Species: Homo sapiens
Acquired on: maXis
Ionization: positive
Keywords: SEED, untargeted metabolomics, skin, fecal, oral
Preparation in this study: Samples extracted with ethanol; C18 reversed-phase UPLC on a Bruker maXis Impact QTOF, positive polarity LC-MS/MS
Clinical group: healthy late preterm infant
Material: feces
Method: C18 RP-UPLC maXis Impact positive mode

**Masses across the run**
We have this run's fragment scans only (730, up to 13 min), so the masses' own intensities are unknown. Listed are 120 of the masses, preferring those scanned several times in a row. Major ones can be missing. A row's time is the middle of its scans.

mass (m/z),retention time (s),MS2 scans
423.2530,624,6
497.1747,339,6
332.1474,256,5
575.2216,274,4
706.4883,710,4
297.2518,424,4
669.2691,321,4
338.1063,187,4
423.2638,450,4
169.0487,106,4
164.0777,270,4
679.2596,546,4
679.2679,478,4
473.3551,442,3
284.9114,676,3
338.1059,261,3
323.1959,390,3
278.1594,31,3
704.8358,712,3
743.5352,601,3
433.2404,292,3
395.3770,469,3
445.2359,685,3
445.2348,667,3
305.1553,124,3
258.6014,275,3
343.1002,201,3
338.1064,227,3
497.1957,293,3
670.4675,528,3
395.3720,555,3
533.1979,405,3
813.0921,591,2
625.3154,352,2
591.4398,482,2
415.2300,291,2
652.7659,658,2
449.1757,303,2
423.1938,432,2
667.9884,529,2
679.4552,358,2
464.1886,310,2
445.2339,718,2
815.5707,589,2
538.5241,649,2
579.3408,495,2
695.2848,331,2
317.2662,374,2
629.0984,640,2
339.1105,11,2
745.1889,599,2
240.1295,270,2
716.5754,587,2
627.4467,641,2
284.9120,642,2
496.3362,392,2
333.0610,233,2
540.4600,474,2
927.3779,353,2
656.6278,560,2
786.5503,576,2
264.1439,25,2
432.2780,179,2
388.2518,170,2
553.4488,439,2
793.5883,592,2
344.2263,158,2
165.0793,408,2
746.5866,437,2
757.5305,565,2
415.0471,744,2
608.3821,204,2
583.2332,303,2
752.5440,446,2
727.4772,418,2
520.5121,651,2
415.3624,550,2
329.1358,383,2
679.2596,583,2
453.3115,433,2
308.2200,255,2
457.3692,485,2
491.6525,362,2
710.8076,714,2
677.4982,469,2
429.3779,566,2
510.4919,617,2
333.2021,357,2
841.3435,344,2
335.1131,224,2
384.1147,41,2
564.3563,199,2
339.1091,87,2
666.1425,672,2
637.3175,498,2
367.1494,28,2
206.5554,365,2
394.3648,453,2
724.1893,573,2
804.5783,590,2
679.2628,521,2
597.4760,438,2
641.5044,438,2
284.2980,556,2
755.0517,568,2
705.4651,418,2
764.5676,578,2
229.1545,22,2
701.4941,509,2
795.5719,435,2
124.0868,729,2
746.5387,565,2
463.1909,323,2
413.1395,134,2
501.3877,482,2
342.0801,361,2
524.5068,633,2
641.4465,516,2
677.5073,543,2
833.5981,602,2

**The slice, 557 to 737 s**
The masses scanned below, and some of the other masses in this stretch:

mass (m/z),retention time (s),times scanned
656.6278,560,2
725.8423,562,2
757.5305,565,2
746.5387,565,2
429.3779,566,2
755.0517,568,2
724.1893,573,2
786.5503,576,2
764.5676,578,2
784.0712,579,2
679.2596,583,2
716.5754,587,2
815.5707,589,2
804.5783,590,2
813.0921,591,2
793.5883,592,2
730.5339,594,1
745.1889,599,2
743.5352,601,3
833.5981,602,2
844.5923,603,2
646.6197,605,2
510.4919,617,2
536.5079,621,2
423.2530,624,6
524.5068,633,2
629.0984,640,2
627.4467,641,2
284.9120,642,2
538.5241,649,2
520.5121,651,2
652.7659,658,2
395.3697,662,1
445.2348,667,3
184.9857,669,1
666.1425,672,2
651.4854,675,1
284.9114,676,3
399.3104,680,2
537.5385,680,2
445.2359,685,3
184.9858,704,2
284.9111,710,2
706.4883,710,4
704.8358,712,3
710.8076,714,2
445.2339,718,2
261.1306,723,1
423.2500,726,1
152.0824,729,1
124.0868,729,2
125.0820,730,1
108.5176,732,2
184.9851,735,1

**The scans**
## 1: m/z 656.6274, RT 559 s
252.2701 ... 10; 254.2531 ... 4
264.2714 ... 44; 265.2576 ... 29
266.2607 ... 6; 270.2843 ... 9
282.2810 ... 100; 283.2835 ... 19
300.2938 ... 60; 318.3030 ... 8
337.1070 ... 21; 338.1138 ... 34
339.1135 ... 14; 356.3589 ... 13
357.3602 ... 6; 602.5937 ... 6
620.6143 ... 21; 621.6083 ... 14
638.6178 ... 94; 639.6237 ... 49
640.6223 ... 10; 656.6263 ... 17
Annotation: Cer 18:1;O2/26:2, C44H83NO3, [M+H-H2O]+; ceramide by its class-specific fragments. Double-bond positions are not determined.
Peak formulas, by exact mass: 656.6263 precursor; 638.6178 C44H80NO+ (loss of H2O); 620.6143 C44H78N+ (loss of 2 H2O); 282.2810 C18H36NO+; 252.2701 C17H34N+

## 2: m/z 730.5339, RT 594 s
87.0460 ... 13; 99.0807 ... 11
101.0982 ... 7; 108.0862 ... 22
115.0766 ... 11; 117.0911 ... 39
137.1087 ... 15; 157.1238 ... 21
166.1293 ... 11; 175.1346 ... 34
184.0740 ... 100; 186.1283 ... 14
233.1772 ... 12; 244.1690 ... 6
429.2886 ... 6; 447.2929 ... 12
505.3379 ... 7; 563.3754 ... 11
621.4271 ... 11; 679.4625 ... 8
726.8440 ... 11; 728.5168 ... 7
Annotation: [M+H]+ of PC 32:2, C40H76NO8P (rule-based lipid annotation). Sum composition; the individual chains are not resolved.
Peak formulas, by exact mass: 244.1690 C16H22NO+; 186.1283 C13H16N+; 117.0911 C6H13O2+; 115.0766 C6H11O2+; 99.0807 C6H11O+

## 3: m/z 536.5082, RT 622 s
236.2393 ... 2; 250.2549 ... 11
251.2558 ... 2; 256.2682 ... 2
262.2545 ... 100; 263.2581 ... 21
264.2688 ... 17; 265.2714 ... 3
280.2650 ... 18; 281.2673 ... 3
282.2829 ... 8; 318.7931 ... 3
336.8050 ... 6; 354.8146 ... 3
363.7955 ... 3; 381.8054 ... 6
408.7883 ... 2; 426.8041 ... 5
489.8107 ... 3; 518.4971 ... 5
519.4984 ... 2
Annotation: Ion C34H66NO3+, likely [M+H]+ of C34H65NO3; structure open. Class: Sphingolipids.
Peak formulas, by exact mass: 518.4971 C34H64NO2+ (loss of H2O); 280.2650 C18H34NO+; 264.2688 C18H34N+; 262.2545 C18H32N+

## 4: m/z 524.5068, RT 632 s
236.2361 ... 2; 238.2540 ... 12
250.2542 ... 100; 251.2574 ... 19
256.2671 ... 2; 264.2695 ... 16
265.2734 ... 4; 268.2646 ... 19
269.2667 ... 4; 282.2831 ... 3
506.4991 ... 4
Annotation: Ion C33H66NO3+, likely [M+H]+ of C33H65NO3; structure open. Class: Sphingolipids.
Peak formulas, by exact mass: 268.2646 C17H34NO+; 264.2695 C18H34N+; 250.2542 C17H32N+; 238.2540 C16H32N+

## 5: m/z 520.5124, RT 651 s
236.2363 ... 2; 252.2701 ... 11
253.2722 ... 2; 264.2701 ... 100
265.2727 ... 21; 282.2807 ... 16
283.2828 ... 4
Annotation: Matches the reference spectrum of Cer 18:1;O2/16:0: C34H67NO3, ion [M+H-H2O]+. (ceramide).
Peak formulas, by exact mass: 282.2807 C18H36NO+; 264.2701 C18H34N+; 252.2701 C17H34N+

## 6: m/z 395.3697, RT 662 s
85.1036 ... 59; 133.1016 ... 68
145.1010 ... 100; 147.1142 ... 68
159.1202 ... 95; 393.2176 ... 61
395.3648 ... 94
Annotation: Tentative composition C29H47+. A better scan would help confirm this.

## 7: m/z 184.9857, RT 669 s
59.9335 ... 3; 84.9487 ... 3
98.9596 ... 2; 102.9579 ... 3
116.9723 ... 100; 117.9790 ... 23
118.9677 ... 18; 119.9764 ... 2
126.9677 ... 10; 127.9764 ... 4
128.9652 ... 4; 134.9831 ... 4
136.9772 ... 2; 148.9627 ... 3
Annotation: Likely inorganic or metal-containing ion.

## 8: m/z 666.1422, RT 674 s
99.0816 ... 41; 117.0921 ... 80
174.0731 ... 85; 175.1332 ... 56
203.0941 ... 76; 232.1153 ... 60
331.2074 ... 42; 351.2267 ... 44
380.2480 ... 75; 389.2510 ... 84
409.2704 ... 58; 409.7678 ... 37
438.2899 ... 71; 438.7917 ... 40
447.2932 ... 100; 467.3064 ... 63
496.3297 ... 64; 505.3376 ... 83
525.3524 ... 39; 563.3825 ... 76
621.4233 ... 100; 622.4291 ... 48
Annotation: Fragments with one fitting formula: 117.0921 C6H13O2+, 99.0816 C6H11O+.

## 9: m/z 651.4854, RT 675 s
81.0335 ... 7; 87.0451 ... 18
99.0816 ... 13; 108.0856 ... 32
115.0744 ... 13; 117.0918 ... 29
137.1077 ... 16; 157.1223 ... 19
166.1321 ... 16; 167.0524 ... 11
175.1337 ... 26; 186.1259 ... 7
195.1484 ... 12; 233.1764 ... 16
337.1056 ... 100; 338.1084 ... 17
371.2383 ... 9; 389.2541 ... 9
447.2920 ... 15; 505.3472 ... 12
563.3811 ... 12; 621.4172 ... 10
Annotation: Fragments with one fitting formula: 137.1077 C8H13N2+, 99.0816 C6H11O+, 87.0451 C4H7O2+.

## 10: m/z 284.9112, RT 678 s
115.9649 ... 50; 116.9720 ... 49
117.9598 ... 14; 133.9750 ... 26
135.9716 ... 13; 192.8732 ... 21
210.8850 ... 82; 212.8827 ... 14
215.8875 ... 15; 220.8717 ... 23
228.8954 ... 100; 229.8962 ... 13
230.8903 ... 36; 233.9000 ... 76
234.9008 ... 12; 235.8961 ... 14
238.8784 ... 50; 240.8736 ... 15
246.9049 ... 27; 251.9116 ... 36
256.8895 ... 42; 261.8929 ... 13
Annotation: Likely inorganic or metal-containing ion.

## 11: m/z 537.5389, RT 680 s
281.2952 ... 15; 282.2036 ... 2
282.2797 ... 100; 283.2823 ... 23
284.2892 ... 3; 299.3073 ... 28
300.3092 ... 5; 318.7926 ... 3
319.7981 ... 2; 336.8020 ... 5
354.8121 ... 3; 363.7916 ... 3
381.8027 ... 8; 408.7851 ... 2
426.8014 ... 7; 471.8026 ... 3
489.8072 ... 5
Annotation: Tentatively N-[2-(hexadecanoylamino)ethyl]hexadecanamide, CCCCCCCCCCCCCCCC(=O)NCCNC(=O)CCCCCCCCCCCCCCC or a related isomer (C34H68N2O2, [M+H]+). Class: Fatty Acyls.
Peak formulas, by exact mass: 299.3073 C18H39N2O+; 282.2797 C18H36NO+; 281.2952 C18H37N2+

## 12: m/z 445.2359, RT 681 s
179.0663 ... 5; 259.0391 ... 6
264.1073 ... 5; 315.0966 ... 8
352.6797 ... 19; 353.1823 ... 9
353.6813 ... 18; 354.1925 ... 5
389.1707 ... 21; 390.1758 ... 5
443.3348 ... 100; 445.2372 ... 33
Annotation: Tentative composition C20H39NaO7P+. A better scan would help confirm this. Some main peaks are unassigned, so the spectrum may be mixed.

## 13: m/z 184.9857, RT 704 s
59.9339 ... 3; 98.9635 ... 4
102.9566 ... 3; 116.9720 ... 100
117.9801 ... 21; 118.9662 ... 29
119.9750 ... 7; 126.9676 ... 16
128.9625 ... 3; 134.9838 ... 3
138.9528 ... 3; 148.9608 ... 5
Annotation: Likely inorganic or metal-containing ion.

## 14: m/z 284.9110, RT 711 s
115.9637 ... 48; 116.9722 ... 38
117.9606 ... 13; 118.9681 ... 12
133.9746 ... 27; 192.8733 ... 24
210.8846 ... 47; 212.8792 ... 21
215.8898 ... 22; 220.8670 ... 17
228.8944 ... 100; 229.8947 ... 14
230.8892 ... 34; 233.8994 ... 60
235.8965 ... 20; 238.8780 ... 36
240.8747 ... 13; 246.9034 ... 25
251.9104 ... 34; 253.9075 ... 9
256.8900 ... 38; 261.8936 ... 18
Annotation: Likely inorganic or metal-containing ion.

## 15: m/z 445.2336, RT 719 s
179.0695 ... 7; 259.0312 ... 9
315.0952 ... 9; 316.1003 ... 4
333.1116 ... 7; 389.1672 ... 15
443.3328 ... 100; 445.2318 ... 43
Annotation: Tentative composition C20H39NaO7P+. A better scan would help confirm this. Some main peaks are unassigned, so the spectrum may be mixed.

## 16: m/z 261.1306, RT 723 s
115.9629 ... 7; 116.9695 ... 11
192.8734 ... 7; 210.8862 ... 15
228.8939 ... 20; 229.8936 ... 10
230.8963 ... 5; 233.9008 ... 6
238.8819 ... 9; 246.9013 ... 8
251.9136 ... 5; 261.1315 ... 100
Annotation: Likely inorganic or metal-containing ion.

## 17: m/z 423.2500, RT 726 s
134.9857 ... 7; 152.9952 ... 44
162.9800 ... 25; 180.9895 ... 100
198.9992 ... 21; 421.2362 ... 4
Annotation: Tentatively dibutyl 2-dibutoxyphosphorylbutanedioate, CCCCOC(=O)CC(C(=O)OCCCC)P(=O)(OCCCC)OCCCC (C20H39O7P, [M+H]+). A better scan would help confirm this.
Chance of each structure for C20H39O7P [M+H]+: dibutyl 2-dibutoxyphosphorylbutanedioate, CCCCOC(=O)CC(C(=O)OCCCC)P(=O)(OCCCC)OCCCC, p=0.58; other, p=0.42
Peak formulas, by exact mass: 198.9992 C4H8O7P+; 180.9895 C4H6O6P+; 162.9800 C4H4O5P+; 152.9952 C3H6O5P+

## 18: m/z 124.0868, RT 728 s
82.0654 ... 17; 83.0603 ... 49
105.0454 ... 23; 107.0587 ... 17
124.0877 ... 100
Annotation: The ion is C6H10N3+.
Peak formulas, by exact mass: 124.0877 precursor; 107.0587 C6H7N2+ (loss of NH3); 83.0603 C4H7N2+ (loss of C2H3N); 82.0654 C5H8N+ (loss of CH2N2)

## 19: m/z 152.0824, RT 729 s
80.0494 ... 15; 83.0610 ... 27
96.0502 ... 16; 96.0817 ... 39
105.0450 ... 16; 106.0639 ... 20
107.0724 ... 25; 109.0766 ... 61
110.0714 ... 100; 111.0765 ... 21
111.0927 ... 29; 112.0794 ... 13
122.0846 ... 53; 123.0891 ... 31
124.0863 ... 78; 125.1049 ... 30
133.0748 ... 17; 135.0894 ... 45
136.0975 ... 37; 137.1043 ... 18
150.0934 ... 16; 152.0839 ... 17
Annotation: Ion C7H10N3O+, likely [M+H]+ of C7H9N3O; structure open.

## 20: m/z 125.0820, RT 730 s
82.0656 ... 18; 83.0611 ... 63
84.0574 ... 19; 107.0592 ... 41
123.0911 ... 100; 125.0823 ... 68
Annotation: Tentative composition C5H9N4+.

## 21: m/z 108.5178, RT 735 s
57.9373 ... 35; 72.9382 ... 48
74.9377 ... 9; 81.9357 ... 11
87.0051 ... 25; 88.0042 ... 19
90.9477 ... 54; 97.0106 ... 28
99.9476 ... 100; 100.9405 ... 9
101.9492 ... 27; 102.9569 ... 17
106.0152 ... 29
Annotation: Likely inorganic or metal-containing ion.

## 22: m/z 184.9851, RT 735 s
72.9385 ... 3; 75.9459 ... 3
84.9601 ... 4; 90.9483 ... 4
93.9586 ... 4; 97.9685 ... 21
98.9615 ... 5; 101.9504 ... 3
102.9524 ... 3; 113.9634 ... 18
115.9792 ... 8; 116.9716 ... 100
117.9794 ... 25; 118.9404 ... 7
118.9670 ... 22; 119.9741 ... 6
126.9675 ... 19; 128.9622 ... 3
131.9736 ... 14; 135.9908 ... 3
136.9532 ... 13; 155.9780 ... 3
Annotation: Likely inorganic or metal-containing ion.

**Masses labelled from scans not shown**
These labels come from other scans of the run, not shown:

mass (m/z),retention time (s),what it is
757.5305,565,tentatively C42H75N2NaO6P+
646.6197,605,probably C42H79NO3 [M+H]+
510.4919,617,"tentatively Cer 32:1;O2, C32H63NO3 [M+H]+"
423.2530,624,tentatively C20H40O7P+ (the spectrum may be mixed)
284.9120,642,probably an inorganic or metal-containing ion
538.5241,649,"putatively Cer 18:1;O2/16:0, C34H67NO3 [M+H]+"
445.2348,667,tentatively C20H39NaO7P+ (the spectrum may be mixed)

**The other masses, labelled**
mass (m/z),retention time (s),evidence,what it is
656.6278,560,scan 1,"Cer 18:1;O2/26:2, C44H83NO3 [M+H-H2O]+"
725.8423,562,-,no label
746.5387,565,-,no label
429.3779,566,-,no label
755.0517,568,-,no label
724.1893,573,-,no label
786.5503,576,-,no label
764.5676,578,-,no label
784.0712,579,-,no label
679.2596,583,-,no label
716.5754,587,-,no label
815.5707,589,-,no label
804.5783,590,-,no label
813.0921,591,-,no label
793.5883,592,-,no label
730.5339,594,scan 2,"PC 32:2, C40H76NO8P [M+H]+"
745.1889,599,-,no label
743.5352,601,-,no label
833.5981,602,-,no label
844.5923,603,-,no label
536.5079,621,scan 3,probably C34H65NO3 [M+H]+
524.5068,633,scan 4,probably C33H65NO3 [M+H]+
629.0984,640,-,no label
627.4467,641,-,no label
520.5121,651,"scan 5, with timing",probably [M+H-H2O]+ of the molecule that gives 538.5241 (putatively Cer 18:1;O2/16:0)
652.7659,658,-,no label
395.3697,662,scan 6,tentatively C29H47+
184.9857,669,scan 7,probably an inorganic or metal-containing ion
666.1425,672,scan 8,no label
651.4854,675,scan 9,no label
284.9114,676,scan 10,probably an inorganic or metal-containing ion
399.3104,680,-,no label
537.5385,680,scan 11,"tentatively N-[2-(hexadecanoylamino)ethyl]hexadecanamide or an isomer, C34H68N2O2 [M+H]+, usually a lab contaminant"
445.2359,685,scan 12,tentatively C20H39NaO7P+ (the spectrum may be mixed)
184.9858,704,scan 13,probably an inorganic or metal-containing ion
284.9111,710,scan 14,probably an inorganic or metal-containing ion
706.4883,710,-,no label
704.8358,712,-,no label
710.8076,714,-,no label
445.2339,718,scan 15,tentatively C20H39NaO7P+ (the spectrum may be mixed)
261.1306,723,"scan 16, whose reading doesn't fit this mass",no label
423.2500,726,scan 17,"tentatively dibutyl 2-dibutoxyphosphorylbutanedioate, C20H39O7P [M+H]+, usually a lab contaminant"
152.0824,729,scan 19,probably C7H9N3O [M+H]+
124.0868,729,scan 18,C6H10N3+
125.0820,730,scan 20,tentatively C5H9N4+
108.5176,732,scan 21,probably an inorganic or metal-containing ion
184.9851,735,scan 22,probably an inorganic or metal-containing ion

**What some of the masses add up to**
- At 649 s, 2 masses probably come from one molecule, putatively Cer 18:1;O2/16:0 (C34H67NO3): 538.5241 [M+H]+ and 520.5121 [M+H-H2O]+.